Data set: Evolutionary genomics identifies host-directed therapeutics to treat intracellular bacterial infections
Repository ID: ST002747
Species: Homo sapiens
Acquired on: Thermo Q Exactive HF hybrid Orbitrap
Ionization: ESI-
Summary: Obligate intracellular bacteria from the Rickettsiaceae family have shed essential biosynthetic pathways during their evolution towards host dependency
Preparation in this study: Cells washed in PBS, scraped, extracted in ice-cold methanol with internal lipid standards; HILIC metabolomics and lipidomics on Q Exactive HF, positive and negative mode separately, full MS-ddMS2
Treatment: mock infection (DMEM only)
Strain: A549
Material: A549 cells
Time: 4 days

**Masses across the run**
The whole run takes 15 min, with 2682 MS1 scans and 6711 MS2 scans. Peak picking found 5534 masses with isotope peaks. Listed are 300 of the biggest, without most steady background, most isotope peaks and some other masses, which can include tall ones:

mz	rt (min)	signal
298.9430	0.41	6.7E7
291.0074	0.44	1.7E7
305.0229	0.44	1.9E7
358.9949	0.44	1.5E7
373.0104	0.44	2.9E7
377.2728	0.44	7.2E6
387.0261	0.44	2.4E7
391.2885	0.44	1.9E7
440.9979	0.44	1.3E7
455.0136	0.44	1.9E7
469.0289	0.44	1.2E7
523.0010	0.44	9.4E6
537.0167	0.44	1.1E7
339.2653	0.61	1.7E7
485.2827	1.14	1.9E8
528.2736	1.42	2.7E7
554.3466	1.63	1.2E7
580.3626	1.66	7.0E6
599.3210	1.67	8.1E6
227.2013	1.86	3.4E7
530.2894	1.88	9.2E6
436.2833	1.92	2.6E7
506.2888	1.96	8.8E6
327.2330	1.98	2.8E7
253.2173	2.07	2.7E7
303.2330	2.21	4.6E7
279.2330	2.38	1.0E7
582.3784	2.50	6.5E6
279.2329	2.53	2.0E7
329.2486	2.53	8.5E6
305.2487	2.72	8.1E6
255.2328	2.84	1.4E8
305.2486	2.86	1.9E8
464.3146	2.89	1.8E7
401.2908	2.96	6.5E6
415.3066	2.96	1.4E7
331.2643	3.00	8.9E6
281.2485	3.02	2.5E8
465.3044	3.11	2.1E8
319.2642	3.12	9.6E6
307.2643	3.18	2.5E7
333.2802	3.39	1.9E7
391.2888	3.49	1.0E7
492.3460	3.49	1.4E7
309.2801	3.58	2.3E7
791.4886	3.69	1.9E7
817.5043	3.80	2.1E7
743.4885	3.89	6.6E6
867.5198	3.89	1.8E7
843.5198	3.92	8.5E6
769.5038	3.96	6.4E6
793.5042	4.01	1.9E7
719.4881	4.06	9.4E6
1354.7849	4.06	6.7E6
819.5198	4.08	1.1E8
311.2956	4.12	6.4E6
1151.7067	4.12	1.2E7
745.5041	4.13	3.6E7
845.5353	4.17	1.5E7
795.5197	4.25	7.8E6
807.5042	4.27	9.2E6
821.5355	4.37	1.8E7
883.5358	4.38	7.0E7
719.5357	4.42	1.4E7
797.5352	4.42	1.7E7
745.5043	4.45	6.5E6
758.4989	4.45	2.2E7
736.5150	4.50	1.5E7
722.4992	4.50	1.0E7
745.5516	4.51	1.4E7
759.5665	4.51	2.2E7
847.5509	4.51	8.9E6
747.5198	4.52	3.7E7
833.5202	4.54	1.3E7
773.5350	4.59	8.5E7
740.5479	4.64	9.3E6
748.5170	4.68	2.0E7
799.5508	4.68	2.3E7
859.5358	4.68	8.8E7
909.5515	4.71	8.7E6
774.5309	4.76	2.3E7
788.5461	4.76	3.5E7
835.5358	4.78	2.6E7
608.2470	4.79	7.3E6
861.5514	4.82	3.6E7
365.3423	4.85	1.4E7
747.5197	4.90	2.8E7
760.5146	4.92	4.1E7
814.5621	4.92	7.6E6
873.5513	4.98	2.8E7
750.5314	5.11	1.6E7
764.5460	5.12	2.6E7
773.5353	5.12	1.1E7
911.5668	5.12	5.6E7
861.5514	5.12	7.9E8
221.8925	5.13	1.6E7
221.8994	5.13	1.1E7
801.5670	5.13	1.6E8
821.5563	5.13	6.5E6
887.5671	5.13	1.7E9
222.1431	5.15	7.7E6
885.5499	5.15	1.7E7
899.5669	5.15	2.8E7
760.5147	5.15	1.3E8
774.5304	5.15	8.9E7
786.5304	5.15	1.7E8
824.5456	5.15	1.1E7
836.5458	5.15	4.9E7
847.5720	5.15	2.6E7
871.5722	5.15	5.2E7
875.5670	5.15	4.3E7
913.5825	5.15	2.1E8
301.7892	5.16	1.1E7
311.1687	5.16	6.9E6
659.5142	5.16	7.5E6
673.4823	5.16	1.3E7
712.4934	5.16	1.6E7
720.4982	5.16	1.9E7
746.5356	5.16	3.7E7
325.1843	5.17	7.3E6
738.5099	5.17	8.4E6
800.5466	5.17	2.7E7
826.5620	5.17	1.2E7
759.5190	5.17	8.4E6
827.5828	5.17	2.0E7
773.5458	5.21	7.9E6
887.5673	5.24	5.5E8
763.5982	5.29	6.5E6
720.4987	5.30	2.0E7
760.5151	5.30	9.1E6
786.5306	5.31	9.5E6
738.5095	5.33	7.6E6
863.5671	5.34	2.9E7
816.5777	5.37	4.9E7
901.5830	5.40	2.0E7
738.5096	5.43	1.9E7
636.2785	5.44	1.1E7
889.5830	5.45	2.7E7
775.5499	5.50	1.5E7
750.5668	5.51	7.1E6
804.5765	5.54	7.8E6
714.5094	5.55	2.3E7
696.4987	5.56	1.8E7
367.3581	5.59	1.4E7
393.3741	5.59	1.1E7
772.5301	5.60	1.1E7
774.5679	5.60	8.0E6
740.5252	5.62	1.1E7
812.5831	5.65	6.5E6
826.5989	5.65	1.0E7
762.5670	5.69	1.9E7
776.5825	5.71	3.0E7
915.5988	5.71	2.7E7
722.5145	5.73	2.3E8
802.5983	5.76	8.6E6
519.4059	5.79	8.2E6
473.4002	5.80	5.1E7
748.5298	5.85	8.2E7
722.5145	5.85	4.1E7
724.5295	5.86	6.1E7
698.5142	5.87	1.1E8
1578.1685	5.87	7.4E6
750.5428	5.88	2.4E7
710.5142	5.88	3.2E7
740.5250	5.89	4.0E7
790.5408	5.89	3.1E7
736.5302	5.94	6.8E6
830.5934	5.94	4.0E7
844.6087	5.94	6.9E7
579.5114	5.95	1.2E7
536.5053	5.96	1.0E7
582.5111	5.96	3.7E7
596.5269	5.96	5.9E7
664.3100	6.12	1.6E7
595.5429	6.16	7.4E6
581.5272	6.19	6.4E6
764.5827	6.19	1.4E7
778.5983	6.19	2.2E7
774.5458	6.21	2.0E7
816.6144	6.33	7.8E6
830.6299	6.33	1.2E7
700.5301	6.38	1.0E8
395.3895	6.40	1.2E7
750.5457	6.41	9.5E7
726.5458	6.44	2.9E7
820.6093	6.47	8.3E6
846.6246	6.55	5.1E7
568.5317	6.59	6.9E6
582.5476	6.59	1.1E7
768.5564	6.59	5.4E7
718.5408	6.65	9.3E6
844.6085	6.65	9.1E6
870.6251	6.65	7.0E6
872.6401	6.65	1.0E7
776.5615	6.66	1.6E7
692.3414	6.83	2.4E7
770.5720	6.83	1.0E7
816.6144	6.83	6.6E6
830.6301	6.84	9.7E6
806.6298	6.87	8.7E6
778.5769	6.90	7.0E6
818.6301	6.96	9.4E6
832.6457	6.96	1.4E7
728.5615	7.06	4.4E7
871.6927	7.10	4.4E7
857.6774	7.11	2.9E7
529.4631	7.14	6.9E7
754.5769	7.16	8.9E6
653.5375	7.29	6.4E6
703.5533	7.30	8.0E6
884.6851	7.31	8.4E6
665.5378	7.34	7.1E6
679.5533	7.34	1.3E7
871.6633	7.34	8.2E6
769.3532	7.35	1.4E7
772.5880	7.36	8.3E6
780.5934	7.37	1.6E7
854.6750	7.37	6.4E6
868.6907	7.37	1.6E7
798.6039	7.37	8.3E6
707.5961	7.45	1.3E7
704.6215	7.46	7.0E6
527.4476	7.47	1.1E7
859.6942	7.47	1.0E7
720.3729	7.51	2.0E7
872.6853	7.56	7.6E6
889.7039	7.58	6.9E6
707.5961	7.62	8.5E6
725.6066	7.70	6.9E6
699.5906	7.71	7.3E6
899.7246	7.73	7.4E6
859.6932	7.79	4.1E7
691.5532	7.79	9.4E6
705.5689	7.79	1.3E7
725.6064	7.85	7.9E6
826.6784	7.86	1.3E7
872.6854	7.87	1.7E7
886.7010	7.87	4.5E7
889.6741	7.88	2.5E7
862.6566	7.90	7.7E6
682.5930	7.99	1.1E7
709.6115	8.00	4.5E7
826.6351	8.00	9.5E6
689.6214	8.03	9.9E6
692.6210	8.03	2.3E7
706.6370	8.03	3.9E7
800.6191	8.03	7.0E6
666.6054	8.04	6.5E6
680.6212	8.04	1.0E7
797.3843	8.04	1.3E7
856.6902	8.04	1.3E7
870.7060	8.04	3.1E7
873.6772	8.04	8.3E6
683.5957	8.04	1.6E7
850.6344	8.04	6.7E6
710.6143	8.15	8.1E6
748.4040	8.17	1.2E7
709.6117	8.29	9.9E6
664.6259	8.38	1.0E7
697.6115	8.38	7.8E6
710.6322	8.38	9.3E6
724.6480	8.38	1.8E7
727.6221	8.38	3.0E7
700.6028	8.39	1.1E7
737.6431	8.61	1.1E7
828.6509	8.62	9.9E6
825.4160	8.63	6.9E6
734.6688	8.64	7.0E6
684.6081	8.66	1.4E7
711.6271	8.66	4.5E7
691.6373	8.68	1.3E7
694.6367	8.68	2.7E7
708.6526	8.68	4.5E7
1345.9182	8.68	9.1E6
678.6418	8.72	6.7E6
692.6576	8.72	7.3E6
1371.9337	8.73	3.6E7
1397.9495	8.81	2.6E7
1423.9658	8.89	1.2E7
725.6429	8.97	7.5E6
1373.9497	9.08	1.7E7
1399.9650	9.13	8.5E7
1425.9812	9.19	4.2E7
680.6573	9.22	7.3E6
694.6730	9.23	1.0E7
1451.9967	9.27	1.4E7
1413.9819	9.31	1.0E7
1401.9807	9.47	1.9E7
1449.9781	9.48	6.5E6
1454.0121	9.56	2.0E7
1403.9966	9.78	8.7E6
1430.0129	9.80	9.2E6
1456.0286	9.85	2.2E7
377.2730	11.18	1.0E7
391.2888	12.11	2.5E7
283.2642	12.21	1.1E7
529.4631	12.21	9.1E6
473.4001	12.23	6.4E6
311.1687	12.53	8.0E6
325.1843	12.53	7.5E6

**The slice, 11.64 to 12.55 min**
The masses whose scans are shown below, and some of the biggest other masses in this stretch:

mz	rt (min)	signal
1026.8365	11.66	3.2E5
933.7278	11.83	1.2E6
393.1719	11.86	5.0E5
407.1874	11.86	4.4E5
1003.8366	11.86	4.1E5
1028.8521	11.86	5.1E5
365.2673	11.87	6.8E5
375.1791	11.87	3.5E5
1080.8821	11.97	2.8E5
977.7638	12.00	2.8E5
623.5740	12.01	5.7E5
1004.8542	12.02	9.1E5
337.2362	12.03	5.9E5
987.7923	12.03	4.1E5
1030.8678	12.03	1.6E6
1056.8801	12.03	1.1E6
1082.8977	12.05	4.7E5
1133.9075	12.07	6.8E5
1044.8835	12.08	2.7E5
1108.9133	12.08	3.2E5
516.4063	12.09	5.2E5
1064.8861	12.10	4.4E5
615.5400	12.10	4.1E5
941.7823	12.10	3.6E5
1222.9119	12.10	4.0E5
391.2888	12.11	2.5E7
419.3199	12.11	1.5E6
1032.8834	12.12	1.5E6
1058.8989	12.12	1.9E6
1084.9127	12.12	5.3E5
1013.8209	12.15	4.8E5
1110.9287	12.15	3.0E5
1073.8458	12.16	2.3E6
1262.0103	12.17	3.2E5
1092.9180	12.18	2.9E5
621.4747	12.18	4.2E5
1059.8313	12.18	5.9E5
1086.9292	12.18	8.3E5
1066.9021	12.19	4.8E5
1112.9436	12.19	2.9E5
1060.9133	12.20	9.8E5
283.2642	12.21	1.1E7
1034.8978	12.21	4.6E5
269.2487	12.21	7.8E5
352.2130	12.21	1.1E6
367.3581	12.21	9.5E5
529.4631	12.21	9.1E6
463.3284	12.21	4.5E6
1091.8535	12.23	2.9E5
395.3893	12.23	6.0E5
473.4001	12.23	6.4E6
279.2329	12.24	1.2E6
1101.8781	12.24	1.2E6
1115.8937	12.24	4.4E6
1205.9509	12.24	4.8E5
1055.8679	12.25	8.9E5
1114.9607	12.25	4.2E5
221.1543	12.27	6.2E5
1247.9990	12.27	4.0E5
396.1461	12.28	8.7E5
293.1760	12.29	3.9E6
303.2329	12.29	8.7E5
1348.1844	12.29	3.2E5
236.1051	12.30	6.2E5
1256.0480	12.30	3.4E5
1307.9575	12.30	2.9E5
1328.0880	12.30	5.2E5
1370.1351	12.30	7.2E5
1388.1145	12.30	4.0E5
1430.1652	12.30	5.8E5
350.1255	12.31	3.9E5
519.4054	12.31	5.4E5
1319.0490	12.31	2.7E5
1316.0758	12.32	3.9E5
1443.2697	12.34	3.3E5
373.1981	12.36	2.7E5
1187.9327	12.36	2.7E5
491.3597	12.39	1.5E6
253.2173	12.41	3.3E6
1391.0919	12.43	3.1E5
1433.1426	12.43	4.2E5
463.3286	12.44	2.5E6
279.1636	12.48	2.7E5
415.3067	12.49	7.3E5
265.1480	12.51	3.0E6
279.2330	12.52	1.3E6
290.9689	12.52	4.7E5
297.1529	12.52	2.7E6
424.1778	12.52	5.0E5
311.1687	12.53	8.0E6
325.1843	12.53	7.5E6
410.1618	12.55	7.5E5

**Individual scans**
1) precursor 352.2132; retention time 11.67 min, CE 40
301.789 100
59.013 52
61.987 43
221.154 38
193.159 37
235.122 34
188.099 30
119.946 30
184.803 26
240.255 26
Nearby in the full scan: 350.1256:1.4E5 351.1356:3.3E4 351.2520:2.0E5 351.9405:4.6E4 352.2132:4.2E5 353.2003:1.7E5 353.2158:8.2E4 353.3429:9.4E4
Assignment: Best ion formula, uncertain: C19H30NO5-. This scan alone may not settle the call. Much of the strong signal is not assigned to this ion.

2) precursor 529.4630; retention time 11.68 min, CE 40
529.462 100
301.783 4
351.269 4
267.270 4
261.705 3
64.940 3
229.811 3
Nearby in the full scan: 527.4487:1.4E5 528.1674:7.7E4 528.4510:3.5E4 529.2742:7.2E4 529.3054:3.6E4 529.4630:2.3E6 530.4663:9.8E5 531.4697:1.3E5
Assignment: Best ion formula, uncertain: C35H61O3-. This scan alone may not settle the call.

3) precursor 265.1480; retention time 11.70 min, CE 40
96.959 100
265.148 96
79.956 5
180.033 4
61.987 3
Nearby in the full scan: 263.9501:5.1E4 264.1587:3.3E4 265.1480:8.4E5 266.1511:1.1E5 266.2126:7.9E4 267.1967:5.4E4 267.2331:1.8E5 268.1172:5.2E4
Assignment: Composition C12H25O4S-; not identified further. This scan alone may not settle the call.

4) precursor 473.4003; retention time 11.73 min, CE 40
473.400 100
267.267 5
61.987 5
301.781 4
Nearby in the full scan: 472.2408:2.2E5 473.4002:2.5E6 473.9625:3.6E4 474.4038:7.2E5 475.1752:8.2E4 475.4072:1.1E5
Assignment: Best ion formula, uncertain: C31H53O3-. This scan alone may not settle the call.

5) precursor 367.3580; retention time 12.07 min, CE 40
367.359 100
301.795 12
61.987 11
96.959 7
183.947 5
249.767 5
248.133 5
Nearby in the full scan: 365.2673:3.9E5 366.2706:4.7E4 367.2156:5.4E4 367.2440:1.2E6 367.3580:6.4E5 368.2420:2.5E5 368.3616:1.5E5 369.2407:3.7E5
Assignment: Best ion formula, uncertain: C24H47O2-. This scan alone may not settle the call. The spectrum may be mixed.

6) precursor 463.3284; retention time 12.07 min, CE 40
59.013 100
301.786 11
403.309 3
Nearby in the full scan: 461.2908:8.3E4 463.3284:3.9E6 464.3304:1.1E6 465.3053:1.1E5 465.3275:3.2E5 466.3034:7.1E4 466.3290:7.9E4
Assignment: Best ion formula, uncertain: C24H47O8-. This scan alone may not settle the call.

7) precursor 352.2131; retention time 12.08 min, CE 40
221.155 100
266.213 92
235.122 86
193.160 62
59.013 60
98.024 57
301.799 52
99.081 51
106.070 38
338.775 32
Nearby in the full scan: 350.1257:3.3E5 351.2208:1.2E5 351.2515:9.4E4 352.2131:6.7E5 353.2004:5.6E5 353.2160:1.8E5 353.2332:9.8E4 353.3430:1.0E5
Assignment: Best ion formula, uncertain: C19H30NO5-. This scan alone may not settle the call. Estimated probability 0.73.
Peaks:
98.024: C4H4NO2-
99.081: C6H11O-
193.160: C13H21O- loss of C6H9NO4
221.155: C14H21O2- loss of C5H9NO3
235.122: C13H17NO3-•

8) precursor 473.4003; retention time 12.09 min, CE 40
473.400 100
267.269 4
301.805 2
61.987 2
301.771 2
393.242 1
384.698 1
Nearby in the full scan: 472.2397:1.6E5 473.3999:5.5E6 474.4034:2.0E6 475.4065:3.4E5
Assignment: Best ion formula, uncertain: C31H53O3-. This scan alone may not settle the call.

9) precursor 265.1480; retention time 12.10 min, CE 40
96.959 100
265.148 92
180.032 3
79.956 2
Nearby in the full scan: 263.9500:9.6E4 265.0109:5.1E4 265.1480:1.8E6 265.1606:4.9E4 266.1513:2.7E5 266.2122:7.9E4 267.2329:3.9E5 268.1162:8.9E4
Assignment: Best ion formula, uncertain: C12H25O4S-. This scan alone may not settle the call.

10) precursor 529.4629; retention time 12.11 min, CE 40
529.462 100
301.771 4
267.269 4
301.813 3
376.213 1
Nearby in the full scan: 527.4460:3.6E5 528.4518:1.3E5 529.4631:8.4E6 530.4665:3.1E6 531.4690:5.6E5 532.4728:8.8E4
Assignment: Composition C35H61O3-; not identified further. This scan alone may not settle the call.

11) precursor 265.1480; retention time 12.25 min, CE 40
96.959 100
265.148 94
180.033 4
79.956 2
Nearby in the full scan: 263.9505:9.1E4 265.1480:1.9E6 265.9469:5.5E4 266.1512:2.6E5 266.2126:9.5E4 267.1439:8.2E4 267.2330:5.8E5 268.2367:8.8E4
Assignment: Composition C12H25O4S-; not identified further. This scan alone may not settle the call.

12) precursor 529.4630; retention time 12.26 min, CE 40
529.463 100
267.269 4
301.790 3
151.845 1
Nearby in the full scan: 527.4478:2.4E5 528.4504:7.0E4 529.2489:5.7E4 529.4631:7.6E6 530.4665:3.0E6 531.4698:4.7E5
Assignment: Best ion formula, uncertain: C35H61O3-. This scan alone may not settle the call.

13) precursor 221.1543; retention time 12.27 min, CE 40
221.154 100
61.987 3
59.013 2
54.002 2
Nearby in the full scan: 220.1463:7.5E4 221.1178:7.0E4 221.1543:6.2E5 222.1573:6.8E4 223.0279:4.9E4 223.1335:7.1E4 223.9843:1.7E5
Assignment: Composition C14H21O2-; not identified further. May be an in-source fragment.

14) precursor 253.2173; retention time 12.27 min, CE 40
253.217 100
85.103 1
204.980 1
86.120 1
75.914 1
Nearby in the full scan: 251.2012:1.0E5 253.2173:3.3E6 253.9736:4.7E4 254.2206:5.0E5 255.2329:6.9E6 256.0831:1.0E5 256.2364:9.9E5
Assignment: Best ion formula, uncertain: C16H29O2-. This scan alone may not settle the call.

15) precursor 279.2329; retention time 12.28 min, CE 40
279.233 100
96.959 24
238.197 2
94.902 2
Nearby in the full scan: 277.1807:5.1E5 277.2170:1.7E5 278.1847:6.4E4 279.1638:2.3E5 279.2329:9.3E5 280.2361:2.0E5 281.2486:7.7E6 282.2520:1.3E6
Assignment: Composition C18H31O2-; not identified further. This scan alone may not settle the call.

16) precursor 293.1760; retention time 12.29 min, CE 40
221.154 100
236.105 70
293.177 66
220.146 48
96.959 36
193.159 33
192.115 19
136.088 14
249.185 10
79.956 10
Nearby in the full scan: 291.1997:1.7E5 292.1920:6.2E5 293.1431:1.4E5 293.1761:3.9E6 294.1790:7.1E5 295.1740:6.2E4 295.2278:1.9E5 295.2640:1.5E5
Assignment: Losses from the precursor: CO2 to 249.185. Candidate ion formulas, none certain: C17H25O4-, score 0.68. If C17H25O4-: fragment formulas: 249.185 C16H25O2-, 221.154 C14H21O2-, 193.159 C13H21O-. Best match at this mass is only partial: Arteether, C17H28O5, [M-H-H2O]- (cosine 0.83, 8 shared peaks).

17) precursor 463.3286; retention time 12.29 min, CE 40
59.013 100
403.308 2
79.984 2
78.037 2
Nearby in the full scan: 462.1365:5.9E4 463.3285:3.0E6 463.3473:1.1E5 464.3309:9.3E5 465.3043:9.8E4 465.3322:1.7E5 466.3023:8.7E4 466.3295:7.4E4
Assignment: Best ion formula, uncertain: C24H47O8-. This scan alone may not settle the call.

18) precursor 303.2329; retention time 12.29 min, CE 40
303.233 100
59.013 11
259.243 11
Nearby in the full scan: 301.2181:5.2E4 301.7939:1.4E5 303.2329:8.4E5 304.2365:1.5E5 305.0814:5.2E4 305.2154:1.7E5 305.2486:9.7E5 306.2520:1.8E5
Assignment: Composition C20H31O2-; not identified further. This scan alone may not settle the call.

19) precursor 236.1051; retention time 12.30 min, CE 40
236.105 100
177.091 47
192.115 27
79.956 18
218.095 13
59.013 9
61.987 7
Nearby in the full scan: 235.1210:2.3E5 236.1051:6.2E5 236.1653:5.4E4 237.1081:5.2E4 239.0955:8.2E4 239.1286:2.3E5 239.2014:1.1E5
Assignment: Losses from the precursor: H2O to 218.095, CO2 to 192.115. No confident formula. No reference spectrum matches.

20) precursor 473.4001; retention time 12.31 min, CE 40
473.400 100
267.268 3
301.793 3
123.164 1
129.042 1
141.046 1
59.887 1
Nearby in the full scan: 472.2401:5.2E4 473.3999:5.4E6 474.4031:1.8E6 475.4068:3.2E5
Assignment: Best ion formula, uncertain: C31H53O3-. This scan alone may not settle the call.

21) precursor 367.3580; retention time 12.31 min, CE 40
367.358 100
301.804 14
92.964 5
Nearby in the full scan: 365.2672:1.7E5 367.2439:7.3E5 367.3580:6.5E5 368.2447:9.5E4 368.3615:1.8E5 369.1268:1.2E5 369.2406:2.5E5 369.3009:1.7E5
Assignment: Best ion formula, uncertain: C24H47O2-. This scan alone may not settle the call. The spectrum may be mixed.

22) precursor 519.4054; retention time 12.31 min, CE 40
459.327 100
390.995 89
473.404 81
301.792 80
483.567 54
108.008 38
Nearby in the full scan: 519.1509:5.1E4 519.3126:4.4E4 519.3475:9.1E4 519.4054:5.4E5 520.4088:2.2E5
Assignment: Best ion formula, uncertain: C32H55O5-. This scan alone may not settle the call. Much of the strong signal is not assigned to this ion.

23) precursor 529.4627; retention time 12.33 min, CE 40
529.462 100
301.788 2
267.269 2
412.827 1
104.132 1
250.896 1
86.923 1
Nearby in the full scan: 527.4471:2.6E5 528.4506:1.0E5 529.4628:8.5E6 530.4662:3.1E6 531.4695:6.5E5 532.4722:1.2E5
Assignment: Best ion formula, uncertain: C35H61O3-. This scan alone may not settle the call.

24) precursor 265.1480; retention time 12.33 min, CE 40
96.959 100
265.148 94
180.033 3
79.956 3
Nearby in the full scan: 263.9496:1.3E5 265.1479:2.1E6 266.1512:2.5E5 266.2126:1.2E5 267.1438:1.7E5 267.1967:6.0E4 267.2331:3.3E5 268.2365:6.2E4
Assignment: Composition C12H25O4S-; not identified further. This scan alone may not settle the call.

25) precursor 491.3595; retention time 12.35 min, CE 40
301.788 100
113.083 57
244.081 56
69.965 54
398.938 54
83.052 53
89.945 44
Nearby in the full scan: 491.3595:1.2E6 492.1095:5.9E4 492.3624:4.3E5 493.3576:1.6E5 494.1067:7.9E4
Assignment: Best ion formula, uncertain: C26H51O8-. This scan alone may not settle the call. Much of the strong signal is not assigned to this ion.

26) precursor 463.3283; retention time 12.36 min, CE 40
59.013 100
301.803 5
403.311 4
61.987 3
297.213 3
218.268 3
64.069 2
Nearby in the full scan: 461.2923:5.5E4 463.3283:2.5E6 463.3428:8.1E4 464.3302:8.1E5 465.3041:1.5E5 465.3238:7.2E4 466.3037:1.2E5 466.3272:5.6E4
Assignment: Best ion formula, uncertain: C24H47O8-. This scan alone may not settle the call.

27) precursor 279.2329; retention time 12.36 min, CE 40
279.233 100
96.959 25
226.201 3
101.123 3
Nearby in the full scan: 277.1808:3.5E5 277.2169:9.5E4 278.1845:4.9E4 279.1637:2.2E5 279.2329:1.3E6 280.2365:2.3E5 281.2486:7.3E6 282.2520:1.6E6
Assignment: Composition C18H31O2-; not identified further. This scan alone may not settle the call.

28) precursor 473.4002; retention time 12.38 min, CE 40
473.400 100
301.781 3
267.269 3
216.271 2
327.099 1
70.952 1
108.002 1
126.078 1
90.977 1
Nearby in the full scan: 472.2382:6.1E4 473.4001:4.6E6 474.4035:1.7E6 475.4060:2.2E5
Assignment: Best ion formula, uncertain: C31H53O3-. This scan alone may not settle the call.

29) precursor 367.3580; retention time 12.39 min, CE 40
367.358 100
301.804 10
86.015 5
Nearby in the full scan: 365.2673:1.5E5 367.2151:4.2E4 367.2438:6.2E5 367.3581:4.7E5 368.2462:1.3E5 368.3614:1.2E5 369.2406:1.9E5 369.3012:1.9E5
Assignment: Best ion formula, uncertain: C24H47O2-. This scan alone may not settle the call. The spectrum may be mixed.

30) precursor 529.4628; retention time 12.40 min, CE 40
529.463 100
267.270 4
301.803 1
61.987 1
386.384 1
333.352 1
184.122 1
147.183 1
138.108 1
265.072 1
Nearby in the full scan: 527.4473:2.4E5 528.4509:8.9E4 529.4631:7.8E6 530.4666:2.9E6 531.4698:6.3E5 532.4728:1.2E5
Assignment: Best ion formula, uncertain: C35H61O3-. This scan alone may not settle the call.

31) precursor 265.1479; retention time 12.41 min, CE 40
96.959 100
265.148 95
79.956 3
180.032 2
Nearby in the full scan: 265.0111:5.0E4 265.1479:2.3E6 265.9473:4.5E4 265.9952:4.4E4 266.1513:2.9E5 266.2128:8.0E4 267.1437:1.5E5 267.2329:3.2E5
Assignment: Composition C12H25O4S-; not identified further. This scan alone may not settle the call.

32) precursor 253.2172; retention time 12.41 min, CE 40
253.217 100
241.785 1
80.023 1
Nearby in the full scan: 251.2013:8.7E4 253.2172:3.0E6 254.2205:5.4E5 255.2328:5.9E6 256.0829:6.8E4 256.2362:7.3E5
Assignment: Best ion formula, uncertain: C16H29O2-. This scan alone may not settle the call.

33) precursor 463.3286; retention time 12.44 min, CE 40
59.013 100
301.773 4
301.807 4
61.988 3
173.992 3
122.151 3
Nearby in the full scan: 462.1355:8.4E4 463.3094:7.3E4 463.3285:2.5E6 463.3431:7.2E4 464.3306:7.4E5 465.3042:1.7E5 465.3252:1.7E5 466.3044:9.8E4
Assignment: Best ion formula, uncertain: C24H47O8-. This scan alone may not settle the call.

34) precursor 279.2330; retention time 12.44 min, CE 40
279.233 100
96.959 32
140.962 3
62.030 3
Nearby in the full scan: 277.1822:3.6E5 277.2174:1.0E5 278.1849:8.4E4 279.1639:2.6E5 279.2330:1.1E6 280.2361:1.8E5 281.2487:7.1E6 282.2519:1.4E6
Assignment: Composition C18H31O2-; not identified further. This scan alone may not settle the call.

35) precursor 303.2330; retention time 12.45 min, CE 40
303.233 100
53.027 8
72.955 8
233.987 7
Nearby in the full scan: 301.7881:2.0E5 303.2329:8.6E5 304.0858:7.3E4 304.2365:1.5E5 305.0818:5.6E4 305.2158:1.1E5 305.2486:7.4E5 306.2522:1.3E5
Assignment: Best ion formula, uncertain: C20H31O2-. This scan alone may not settle the call.

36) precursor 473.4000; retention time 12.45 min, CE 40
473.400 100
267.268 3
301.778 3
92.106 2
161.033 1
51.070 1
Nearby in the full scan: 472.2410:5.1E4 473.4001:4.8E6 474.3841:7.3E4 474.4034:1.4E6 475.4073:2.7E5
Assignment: Best ion formula, uncertain: C31H53O3-. This scan alone may not settle the call.

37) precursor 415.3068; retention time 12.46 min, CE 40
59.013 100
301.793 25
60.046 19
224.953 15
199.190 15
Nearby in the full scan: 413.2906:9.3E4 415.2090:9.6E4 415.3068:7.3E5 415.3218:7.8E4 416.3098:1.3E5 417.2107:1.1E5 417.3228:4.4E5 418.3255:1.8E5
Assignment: Best ion formula, uncertain: C23H43O6-. This scan alone may not settle the call.

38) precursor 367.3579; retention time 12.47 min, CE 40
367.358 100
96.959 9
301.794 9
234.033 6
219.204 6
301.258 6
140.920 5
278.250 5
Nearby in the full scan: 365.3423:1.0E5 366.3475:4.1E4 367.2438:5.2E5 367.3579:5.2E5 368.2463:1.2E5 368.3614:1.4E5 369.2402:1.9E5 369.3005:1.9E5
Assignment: Best ion formula, uncertain: C24H47O2-. This scan alone may not settle the call.

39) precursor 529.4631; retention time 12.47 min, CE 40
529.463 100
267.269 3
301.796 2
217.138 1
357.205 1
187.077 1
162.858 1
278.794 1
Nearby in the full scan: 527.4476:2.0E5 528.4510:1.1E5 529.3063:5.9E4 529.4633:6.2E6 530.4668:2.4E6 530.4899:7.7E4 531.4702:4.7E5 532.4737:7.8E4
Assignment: Best ion formula, uncertain: C35H61O3-. This scan alone may not settle the call.

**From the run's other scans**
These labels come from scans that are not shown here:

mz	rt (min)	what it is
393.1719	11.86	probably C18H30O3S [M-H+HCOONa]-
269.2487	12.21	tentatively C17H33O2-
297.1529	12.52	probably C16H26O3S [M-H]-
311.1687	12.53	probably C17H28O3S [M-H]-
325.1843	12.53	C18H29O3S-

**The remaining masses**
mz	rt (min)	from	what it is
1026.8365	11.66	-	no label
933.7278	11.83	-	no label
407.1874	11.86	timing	probably [M-H+CH3COONa]- of the molecule that gives 393.1719 (C18H30O3S)
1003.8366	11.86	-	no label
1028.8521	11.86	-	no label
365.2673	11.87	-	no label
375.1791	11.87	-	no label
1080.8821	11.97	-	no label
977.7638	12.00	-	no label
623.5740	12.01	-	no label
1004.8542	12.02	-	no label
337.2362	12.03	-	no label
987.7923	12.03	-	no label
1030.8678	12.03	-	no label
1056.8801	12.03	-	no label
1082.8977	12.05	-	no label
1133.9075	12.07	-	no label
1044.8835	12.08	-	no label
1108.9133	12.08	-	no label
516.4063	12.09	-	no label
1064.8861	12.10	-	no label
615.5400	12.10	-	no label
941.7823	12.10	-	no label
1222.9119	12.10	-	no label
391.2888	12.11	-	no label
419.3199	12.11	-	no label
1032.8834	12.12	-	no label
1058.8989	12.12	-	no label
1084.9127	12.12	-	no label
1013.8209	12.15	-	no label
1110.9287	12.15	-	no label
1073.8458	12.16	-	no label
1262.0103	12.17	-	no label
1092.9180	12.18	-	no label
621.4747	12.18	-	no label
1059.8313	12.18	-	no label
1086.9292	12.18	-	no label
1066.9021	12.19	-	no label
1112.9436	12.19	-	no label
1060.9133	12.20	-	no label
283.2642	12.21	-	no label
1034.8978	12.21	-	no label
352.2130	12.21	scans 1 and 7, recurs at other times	tentatively C19H30NO5- (the spectrum may be mixed) (perhaps background, or a peak's tail)
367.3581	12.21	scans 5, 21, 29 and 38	tentatively C24H47O2- (the spectrum may be mixed)
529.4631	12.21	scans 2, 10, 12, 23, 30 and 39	tentatively C35H61O3-
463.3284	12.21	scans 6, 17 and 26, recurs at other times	tentatively C24H47O8- (perhaps background, or a peak's tail)
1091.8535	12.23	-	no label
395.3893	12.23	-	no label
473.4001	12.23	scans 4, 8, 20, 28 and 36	tentatively C31H53O3-
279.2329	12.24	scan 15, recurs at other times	probably C18H31O2- (perhaps background, or a peak's tail)
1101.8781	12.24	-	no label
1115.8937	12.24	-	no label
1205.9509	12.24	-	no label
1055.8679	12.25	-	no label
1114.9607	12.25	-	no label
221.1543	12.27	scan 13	probably C14H21O2-
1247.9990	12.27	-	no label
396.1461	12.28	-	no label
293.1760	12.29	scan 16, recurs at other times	no label (perhaps background, or a peak's tail)
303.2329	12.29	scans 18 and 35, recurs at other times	probably C20H31O2- (perhaps background, or a peak's tail)
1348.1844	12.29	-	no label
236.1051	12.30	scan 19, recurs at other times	no label (perhaps background, or a peak's tail)
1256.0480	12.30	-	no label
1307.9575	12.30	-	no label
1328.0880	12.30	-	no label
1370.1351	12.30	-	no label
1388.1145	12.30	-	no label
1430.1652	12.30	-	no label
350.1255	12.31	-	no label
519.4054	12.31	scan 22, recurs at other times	tentatively C32H55O5- (the spectrum may be mixed) (perhaps background, or a peak's tail)
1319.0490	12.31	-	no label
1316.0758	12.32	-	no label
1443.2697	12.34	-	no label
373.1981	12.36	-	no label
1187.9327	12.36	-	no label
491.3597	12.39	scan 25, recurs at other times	tentatively C26H51O8- (the spectrum may be mixed) (perhaps background, or a peak's tail)
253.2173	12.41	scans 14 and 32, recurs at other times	tentatively C16H29O2- (perhaps background, or a peak's tail)
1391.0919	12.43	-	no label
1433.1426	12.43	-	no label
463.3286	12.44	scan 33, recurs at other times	tentatively C24H47O8- (perhaps background, or a peak's tail)
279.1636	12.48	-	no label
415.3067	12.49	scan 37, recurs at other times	tentatively C23H43O6- (perhaps background, or a peak's tail)
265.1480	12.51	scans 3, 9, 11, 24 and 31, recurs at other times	probably C12H25O4S- (perhaps background, or a peak's tail)
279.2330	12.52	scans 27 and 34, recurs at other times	probably C18H31O2- (perhaps background, or a peak's tail)
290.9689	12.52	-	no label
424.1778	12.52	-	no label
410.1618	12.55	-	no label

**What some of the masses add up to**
- At 11.86 min, 2 masses probably come from one molecule, C18H30O3S: 393.1719 [M-H+HCOONa]- and 407.1874 [M-H+CH3COONa]-.